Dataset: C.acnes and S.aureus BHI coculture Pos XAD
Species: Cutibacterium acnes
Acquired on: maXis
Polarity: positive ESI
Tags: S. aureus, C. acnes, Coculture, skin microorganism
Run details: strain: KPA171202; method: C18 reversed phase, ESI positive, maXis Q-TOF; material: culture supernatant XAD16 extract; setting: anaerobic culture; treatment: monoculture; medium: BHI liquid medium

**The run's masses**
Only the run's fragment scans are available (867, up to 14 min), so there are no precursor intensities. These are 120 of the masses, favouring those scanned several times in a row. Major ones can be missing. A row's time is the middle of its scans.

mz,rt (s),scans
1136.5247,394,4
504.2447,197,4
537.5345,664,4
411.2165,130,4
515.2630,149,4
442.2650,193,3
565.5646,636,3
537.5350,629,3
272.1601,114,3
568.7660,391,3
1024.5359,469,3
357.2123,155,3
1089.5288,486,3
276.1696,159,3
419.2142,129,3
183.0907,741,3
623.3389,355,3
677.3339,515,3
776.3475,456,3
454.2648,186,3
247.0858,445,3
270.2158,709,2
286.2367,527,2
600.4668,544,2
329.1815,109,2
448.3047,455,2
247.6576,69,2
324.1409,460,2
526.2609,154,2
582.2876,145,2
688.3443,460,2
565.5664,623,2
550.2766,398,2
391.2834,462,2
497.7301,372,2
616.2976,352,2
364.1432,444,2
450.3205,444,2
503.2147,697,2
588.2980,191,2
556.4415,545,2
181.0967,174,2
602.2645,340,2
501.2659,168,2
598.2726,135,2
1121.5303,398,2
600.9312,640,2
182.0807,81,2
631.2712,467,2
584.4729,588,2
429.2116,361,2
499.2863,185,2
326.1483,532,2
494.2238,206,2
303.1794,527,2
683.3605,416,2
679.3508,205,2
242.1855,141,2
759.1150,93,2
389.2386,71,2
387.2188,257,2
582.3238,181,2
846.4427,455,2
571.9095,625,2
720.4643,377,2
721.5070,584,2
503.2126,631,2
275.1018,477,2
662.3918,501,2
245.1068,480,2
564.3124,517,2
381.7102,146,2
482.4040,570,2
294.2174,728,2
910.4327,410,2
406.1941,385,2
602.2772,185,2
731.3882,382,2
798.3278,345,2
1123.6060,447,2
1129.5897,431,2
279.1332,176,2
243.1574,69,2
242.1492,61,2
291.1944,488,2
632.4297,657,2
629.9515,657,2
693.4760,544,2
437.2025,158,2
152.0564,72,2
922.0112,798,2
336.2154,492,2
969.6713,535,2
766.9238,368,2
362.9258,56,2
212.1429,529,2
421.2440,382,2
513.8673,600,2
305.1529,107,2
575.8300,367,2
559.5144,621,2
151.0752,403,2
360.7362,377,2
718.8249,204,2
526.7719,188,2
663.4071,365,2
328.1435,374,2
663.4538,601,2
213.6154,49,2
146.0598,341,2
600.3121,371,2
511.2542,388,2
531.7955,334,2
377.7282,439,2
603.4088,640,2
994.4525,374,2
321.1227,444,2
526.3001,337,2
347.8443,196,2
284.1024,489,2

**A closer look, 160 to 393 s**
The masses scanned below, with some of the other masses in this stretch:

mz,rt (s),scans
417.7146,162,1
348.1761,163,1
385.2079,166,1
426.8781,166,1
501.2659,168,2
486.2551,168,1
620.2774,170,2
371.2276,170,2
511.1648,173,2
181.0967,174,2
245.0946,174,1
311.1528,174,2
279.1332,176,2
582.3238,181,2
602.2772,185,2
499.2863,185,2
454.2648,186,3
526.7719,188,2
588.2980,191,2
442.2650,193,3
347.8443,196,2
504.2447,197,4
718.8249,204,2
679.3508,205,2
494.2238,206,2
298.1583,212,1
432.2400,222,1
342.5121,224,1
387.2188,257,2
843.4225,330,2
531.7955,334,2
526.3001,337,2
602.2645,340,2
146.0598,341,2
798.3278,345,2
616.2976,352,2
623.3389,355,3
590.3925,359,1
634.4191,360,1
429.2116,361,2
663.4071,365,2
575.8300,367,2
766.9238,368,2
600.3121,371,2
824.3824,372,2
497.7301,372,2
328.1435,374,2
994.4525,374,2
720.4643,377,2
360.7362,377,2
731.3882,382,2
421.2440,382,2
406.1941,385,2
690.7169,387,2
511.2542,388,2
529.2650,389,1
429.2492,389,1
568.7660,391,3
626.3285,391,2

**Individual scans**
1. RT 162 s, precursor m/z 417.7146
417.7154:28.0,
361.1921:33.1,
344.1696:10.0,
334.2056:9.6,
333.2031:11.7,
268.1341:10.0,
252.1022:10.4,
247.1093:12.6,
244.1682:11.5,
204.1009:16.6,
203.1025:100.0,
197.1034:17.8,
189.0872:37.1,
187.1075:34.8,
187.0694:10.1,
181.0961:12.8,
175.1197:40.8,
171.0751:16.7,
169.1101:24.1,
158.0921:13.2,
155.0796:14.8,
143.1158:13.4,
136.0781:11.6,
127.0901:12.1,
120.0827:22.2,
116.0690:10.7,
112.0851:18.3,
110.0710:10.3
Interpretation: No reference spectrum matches. No formula scored well.

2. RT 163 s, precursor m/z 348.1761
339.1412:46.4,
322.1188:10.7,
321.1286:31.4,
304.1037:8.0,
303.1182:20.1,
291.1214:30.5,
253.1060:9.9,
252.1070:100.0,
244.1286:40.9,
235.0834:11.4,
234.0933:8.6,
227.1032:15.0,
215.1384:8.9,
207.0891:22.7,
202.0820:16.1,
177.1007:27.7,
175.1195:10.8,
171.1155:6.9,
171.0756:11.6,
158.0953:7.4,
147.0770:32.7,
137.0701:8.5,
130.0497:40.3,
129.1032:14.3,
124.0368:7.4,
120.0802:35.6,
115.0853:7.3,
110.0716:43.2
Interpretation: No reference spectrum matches. No formula scored well. Precursor loses C2H7N to 303.1182. Fragments with one fitting formula: 171.0756 C7H11N2O3+, 158.0953 C11H12N+, 130.0497 C5H8NO3+, 120.0802 C8H10N+, 115.0853 C5H11N2O+. Often a marker: 120.0802 (phenylalanine immonium); isomers are possible.

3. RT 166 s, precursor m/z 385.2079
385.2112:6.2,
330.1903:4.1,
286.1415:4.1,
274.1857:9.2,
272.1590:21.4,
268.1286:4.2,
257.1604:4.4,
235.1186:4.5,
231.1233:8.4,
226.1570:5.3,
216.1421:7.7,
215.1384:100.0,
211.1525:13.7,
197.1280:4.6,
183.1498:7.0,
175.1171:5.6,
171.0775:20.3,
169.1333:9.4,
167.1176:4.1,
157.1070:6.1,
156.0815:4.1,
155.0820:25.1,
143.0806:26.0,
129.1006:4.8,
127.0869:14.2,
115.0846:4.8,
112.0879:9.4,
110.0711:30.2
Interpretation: Ion formula probably C17H29N4O6+. Estimated probability 0.56.
Assigned peaks: 110.0711 C5H8N3+; 127.0869 C6H11N2O+; 143.0806 C6H11N2O2+; 155.0820 C7H11N2O2+; 157.1070 C6H13N4O+; 167.1176 C9H15N2O+; 169.1333 C9H17N2O+; 183.1498 C10H19N2O+; 197.1280 C10H17N2O2+; 215.1384 C10H19N2O3+; 226.1570 C16H20N+; 231.1233 C11H19O5+; 235.1186 C11H15N4O2+; 257.1604 C11H21N4O3+; 268.1286 C12H18N3O4+; 272.1590 C12H22N3O4+; 330.1903 C16H28NO6+; 385.2112 C17H29N4O6+ precursor

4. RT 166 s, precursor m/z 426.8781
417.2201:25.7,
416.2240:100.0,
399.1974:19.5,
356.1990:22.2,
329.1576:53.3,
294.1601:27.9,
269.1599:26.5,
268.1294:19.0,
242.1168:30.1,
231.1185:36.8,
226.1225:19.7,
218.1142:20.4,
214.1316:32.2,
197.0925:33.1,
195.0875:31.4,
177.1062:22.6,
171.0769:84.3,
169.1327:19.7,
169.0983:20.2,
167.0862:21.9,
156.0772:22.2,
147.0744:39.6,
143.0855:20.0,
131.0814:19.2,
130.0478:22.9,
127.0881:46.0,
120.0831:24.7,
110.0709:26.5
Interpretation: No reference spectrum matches. No formula scored well. Fragments with one fitting formula: 143.0855 C11H11+.

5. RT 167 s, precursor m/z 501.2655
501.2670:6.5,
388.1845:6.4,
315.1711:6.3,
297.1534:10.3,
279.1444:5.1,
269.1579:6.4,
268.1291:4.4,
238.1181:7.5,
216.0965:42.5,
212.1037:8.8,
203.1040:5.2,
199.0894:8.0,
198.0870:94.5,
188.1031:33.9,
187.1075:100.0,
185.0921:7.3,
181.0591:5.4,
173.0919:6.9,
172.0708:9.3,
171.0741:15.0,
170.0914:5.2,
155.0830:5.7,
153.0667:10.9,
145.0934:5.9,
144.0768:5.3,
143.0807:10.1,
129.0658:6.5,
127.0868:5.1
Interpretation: Ion formula probably C21H37N6O8+. Estimated probability 0.55.
Assigned peaks: 127.0868 C6H11N2O+; 129.0658 C5H9N2O2+; 143.0807 C6H11N2O2+; 144.0768 C5H10N3O2+; 170.0914 C7H12N3O2+; 171.0741 C5H9N5O2+•; 172.0708 C6H10N3O3+; 173.0919 C7H13N2O3+; 185.0921 C8H13N2O3+; 187.1075 C8H15N2O3+; 188.1031 C7H14N3O3+; 198.0870 C8H12N3O3+; 203.1040 C9H11N6+; 216.0965 C8H14N3O4+; 238.1181 C11H16N3O3+; 268.1291 C12H18N3O4+; 269.1579 C11H25O7+; 315.1711 C18H23N2O3+; 388.1845 C20H26N3O5+; 501.2670 C21H37N6O8+ precursor

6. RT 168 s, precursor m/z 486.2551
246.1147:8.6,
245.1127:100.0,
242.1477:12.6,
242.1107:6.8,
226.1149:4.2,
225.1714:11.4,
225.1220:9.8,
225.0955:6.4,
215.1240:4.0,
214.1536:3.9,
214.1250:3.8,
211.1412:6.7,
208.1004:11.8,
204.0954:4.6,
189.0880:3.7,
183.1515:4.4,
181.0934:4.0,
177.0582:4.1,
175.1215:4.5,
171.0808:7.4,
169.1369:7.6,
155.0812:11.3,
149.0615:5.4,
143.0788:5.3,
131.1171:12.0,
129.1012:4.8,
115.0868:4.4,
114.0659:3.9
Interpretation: Ion C21H36N5O8+, likely [M+H]+ of C21H35N5O8; structure open. This scan alone may not settle the call. Estimated probability 0.86.
Assigned peaks: 115.0868 C5H11N2O+; 129.1012 C6H13N2O+; 131.1171 C6H15N2O+; 155.0812 C7H11N2O2+; 171.0808 C12H11O+; 175.1215 C11H15N2+; 181.0934 C4H13N4O4+; 225.0955 C8H17O7+; 225.1220 C11H17N2O3+; 226.1149 C5H16N5O5+; 245.1127 C10H17N2O5+

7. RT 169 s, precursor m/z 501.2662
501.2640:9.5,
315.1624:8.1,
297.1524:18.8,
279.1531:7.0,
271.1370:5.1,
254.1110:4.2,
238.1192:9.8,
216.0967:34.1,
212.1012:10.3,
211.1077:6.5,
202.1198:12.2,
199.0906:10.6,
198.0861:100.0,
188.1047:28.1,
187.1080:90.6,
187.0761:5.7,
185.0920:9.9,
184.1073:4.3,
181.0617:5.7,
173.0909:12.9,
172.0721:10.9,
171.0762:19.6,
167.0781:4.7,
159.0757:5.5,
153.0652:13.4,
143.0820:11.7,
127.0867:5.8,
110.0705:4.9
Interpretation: Ion formula probably C21H37N6O8+. Estimated probability 0.55.
Assigned peaks: 110.0705 C5H8N3+; 127.0867 C6H11N2O+; 143.0820 C6H11N2O2+; 153.0652 C7H9N2O2+; 159.0757 C6H11N2O3+; 171.0762 C7H11N2O3+; 172.0721 C6H10N3O3+; 173.0909 C7H13N2O3+; 184.1073 C8H14N3O2+; 185.0920 C8H13N2O3+; 187.1080 C8H15N2O3+; 198.0861 C8H12N3O3+; 211.1077 C10H15N2O3+; 216.0967 C8H14N3O4+; 271.1370 C10H23O8+; 315.1624 C8H23N6O7+; 501.2640 C21H37N6O8+ precursor

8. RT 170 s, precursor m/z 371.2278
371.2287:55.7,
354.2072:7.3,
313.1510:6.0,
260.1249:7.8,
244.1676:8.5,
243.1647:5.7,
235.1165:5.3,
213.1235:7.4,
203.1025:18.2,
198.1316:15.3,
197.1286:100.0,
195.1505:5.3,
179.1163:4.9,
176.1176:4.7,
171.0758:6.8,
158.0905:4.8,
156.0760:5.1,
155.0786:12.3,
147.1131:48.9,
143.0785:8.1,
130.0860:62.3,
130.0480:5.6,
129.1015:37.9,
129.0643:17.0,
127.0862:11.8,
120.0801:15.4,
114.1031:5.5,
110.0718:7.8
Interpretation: Ion C17H31N4O5+, likely [M+H]+ of C17H30N4O5; structure open. Estimated probability 0.82.
Candidates for C17H30N4O5 [M+H]+, with the chance of each: Pyroglutamylisoleucyllysine, CCC(C)C(NC(=O)C1CCC(=O)N1)C(=O)NC(CCCCN)C(=O)O 0.11; PyroGlu-Leu-Lys, CC(C)CC(NC(=O)C1CCC(=O)N1)C(=O)NC(CCCCN)C(=O)O 0.11; other 0.78
Assigned peaks: 110.0718 C5H8N3+; 114.1031 C5H12N3+; 120.0801 C8H10N+; 127.0862 C6H11N2O+; 129.1015 C6H13N2O+; 130.0860 C6H12NO2+; 147.1131 C6H15N2O2+; 156.0760 C6H10N3O2+; 171.0758 C7H11N2O3+; 176.1176 C10H14N3+; 179.1163 C10H15N2O+; 197.1286 C10H17N2O2+; 203.1025 C8H15N2O4+; 213.1235 C10H17N2O3+; 260.1249 C10H18N3O5+; 313.1510 C13H21N4O5+; 371.2287 C17H31N4O5+ precursor

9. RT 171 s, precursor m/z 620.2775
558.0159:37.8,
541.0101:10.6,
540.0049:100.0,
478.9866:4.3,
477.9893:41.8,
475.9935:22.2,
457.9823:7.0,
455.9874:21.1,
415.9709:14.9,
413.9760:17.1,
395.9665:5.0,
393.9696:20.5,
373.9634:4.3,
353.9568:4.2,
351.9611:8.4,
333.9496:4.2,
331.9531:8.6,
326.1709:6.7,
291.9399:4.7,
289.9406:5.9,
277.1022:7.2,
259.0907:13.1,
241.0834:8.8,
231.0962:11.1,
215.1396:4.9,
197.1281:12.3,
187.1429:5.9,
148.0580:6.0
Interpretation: The ion is C25H42N5O13+. This scan alone may not settle the call. Much of the strong signal is not assigned to this ion.

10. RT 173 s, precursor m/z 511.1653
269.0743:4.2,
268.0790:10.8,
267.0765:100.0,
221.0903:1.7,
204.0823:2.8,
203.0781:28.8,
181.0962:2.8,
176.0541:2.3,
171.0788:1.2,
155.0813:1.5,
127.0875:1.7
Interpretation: Ion formula probably C20H32N4NaO6S2+. Estimated probability 0.88. Class: Carboxylic acids and derivatives.

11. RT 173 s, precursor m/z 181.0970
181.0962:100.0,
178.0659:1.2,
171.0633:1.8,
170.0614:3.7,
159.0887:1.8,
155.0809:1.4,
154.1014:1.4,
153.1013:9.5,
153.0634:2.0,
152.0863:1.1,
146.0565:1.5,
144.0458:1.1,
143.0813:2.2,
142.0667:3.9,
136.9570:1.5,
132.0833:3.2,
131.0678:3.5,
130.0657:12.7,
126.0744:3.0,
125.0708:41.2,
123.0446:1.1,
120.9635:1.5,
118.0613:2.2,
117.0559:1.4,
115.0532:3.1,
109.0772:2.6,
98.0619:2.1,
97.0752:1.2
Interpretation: Ion formula probably C9H13N2O2+. This scan alone may not settle the call. Estimated probability 0.86.
Assigned peaks: 125.0708 C6H9N2O+; 143.0813 C6H11N2O2+; 153.1013 C8H13N2O+; 181.0962 C9H13N2O2+ precursor

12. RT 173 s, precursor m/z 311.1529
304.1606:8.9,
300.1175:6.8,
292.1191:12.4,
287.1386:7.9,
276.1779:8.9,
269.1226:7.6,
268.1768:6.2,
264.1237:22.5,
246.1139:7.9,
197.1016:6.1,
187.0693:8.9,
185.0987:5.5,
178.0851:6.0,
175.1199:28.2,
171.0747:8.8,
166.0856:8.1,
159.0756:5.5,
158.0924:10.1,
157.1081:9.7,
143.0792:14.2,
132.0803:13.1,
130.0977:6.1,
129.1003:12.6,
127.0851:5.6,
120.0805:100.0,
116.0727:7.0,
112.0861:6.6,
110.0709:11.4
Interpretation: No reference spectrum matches. No formula scored well. Fragments with one fitting formula: 132.0803 C9H10N+, 120.0805 C8H10N+, 112.0861 C5H10N3+. Often a marker: 120.0805 (phenylalanine immonium); isomers are possible.

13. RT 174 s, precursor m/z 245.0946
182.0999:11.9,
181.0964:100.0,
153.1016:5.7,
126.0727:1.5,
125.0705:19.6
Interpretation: Tentatively Cyclo(L-Pro-OMet), C[S+]([O-])CCC1NC(=O)C2CCCN2C1=O or a related isomer (C10H16N2O3S, [M+H]+). Estimated probability 0.63. Class: Carboxylic acids and derivatives.
Assigned peaks: 125.0705 C6H9N2O+; 153.1016 C8H13N2O+; 181.0964 C9H13N2O2+

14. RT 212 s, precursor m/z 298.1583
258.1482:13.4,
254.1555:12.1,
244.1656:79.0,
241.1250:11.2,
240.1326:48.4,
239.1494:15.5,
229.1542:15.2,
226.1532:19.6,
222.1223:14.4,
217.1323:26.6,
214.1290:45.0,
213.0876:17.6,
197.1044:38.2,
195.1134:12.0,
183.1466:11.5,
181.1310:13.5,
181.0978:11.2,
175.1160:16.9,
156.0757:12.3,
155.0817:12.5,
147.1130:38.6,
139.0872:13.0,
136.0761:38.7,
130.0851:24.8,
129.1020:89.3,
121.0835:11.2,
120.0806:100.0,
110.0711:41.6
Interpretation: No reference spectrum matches. No formula scored well. Fragments with one fitting formula: 156.0757 C6H10N3O2+, 136.0761 C8H10NO+, 120.0806 C8H10N+. Often a marker: 136.0761 (tyrosine immonium), 120.0806 (phenylalanine immonium); isomers are possible.

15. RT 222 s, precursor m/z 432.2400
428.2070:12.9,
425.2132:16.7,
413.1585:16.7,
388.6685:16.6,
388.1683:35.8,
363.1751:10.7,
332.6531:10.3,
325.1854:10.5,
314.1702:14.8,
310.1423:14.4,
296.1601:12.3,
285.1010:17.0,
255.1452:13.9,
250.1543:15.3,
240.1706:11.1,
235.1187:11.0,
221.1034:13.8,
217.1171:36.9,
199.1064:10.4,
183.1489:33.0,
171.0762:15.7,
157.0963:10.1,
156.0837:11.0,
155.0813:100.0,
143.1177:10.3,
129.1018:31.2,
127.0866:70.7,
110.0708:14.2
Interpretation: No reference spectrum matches. No formula scored well. Fragments with one fitting formula: 143.1177 C7H15N2O+, 127.0866 C6H11N2O+, 110.0708 C5H8N3+.

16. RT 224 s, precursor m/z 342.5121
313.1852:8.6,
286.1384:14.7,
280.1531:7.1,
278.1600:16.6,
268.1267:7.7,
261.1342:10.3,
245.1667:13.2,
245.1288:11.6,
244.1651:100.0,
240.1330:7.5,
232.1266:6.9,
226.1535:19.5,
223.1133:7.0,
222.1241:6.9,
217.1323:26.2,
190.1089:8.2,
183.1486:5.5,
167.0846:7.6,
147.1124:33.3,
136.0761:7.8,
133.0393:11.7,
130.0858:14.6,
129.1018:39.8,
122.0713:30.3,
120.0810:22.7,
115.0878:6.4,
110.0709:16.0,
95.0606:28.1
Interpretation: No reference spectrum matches. No formula scored well. Fragments with one fitting formula: 136.0761 C8H10NO+, 120.0810 C8H10N+, 95.0606 C5H7N2+. Often a marker: 120.0810 (phenylalanine immonium); isomers are possible.

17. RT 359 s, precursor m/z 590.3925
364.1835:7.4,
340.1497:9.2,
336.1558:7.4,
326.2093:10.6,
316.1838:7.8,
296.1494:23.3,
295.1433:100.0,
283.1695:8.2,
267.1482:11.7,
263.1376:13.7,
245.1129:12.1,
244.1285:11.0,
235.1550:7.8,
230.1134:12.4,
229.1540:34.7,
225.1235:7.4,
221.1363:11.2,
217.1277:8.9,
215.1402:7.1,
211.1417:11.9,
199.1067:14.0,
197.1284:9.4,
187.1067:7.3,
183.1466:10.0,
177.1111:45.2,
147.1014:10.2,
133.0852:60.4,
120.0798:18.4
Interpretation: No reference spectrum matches. No formula scored well. Fragments with one fitting formula: 147.1014 C7H15O3+, 120.0798 C8H10N+. Often a marker: 120.0798 (phenylalanine immonium); isomers are possible.

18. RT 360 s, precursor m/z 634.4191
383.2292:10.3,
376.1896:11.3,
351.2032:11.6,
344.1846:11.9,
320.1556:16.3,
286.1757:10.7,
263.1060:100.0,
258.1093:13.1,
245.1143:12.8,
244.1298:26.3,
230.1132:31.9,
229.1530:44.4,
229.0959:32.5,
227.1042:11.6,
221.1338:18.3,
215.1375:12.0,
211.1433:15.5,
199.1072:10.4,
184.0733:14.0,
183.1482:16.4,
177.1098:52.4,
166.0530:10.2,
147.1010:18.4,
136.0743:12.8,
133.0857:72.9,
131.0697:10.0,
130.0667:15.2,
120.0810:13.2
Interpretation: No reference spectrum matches. No formula scored well. Fragments with one fitting formula: 133.0857 C6H13O3+, 120.0810 C8H10N+. Often a marker: 133.0857 (polyethylene glycol unit); isomers are possible.

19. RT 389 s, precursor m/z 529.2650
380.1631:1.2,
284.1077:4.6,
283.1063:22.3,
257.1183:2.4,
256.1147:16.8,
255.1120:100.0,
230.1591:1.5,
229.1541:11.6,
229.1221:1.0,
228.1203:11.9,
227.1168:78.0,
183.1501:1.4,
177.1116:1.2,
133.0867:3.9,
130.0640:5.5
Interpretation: Ion formula probably C27H37N4O7+. Another ion of the same compound would help confirm this. Estimated probability 0.84.
Assigned peaks: 130.0640 C9H8N+; 227.1168 C14H15N2O+; 229.1541 C11H21N2O3+; 255.1120 C15H15N2O2+; 283.1063 C16H15N2O3+

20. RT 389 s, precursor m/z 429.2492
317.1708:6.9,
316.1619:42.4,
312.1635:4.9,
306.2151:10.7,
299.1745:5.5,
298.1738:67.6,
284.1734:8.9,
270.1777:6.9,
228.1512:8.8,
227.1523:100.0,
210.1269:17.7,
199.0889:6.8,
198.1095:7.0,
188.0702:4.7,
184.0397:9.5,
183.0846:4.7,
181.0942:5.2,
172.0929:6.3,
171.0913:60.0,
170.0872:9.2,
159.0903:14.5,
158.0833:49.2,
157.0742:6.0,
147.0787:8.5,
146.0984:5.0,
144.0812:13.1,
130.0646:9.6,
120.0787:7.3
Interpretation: Ion C23H33N4O4+, likely [M+H]+ of C23H32N4O4; structure open. This scan alone may not settle the call. Estimated probability 0.75.
Assigned peaks: 130.0646 C9H8N+; 144.0812 C10H10N+; 158.0833 C10H10N2+•; 159.0903 C10H11N2+; 171.0913 C11H11N2+; 184.0397 C11H6NO2+; 188.0702 C11H10NO2+; 210.1269 C15H16N+; 227.1523 C15H19N2+; 284.1734 C17H22N3O+; 298.1738 C14H24N3O4+; 306.2151 C17H28N3O2+

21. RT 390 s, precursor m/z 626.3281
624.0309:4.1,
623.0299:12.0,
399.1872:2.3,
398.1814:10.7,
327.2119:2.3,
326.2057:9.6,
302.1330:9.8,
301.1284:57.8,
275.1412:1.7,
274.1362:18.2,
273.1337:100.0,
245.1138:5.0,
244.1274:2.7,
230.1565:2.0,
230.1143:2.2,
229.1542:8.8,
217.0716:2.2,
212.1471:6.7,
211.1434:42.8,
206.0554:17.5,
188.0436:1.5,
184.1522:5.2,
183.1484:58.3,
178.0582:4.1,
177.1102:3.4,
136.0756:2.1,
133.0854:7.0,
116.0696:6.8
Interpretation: Ion C31H44N7O7+, likely [M+H]+ of C31H43N7O7; structure open. Estimated probability 0.85.
Assigned peaks: 116.0696 C5H10NO2+; 183.1484 C10H19N2O+; 206.0554 C9H8N3O3+; 211.1434 C11H19N2O2+; 229.1542 C11H21N2O3+; 326.2057 C16H28N3O4+; 398.1814 C20H24N5O4+

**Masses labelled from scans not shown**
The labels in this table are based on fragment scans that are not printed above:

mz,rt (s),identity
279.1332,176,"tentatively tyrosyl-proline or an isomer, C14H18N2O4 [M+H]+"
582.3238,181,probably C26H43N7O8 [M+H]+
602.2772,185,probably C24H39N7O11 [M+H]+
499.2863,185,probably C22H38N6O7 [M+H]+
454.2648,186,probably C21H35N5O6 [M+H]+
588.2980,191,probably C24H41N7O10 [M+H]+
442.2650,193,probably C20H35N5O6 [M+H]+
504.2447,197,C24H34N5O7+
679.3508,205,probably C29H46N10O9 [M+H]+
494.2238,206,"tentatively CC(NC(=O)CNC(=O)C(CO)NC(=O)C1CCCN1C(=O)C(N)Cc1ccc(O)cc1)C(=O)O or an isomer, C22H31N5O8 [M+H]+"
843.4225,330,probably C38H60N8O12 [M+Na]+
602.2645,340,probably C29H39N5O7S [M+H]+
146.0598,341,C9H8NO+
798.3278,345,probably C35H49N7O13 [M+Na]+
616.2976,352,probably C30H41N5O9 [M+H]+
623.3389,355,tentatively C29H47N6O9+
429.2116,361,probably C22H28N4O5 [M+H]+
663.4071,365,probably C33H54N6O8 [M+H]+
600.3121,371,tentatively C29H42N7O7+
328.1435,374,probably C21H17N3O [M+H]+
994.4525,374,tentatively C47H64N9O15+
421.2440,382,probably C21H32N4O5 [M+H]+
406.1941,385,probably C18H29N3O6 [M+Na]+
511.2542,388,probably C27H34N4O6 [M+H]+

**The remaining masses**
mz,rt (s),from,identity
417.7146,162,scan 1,unassigned
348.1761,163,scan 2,unassigned
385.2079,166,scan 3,tentatively C17H29N4O6+
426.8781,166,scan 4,unassigned
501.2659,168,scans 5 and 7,tentatively C21H37N6O8+
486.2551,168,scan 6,probably C21H35N5O8 [M+H]+
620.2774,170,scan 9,probably C25H42N5O13+ (the spectrum may be mixed)
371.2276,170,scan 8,probably C17H30N4O5 [M+H]+
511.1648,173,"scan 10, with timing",probably [2M+Na]+ of the molecule that gives 245.0946 (tentatively Cyclo(L-Pro-OMet) or an isomer)
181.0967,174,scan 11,tentatively C9H13N2O2+
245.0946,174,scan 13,"tentatively Cyclo(L-Pro-OMet) or an isomer, C10H16N2O3S [M+H]+"
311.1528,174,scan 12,unassigned
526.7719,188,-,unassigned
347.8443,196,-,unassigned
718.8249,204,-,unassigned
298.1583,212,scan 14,unassigned
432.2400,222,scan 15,unassigned
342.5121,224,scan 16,unassigned
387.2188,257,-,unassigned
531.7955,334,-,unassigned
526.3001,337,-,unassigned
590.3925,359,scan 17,unassigned
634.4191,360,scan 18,unassigned
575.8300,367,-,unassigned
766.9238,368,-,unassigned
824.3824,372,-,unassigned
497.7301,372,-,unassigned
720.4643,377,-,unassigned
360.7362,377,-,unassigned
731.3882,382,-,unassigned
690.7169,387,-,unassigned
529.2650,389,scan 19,tentatively C27H37N4O7+
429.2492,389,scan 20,probably C23H32N4O4 [M+H]+
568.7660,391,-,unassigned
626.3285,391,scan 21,probably C31H43N7O7 [M+H]+

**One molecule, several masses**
- At 174 s, 2 masses probably come from one molecule, tentatively Cyclo(L-Pro-OMet) or an isomer (C10H16N2O3S): 245.0946 [M+H]+ and 511.1648 [2M+Na]+.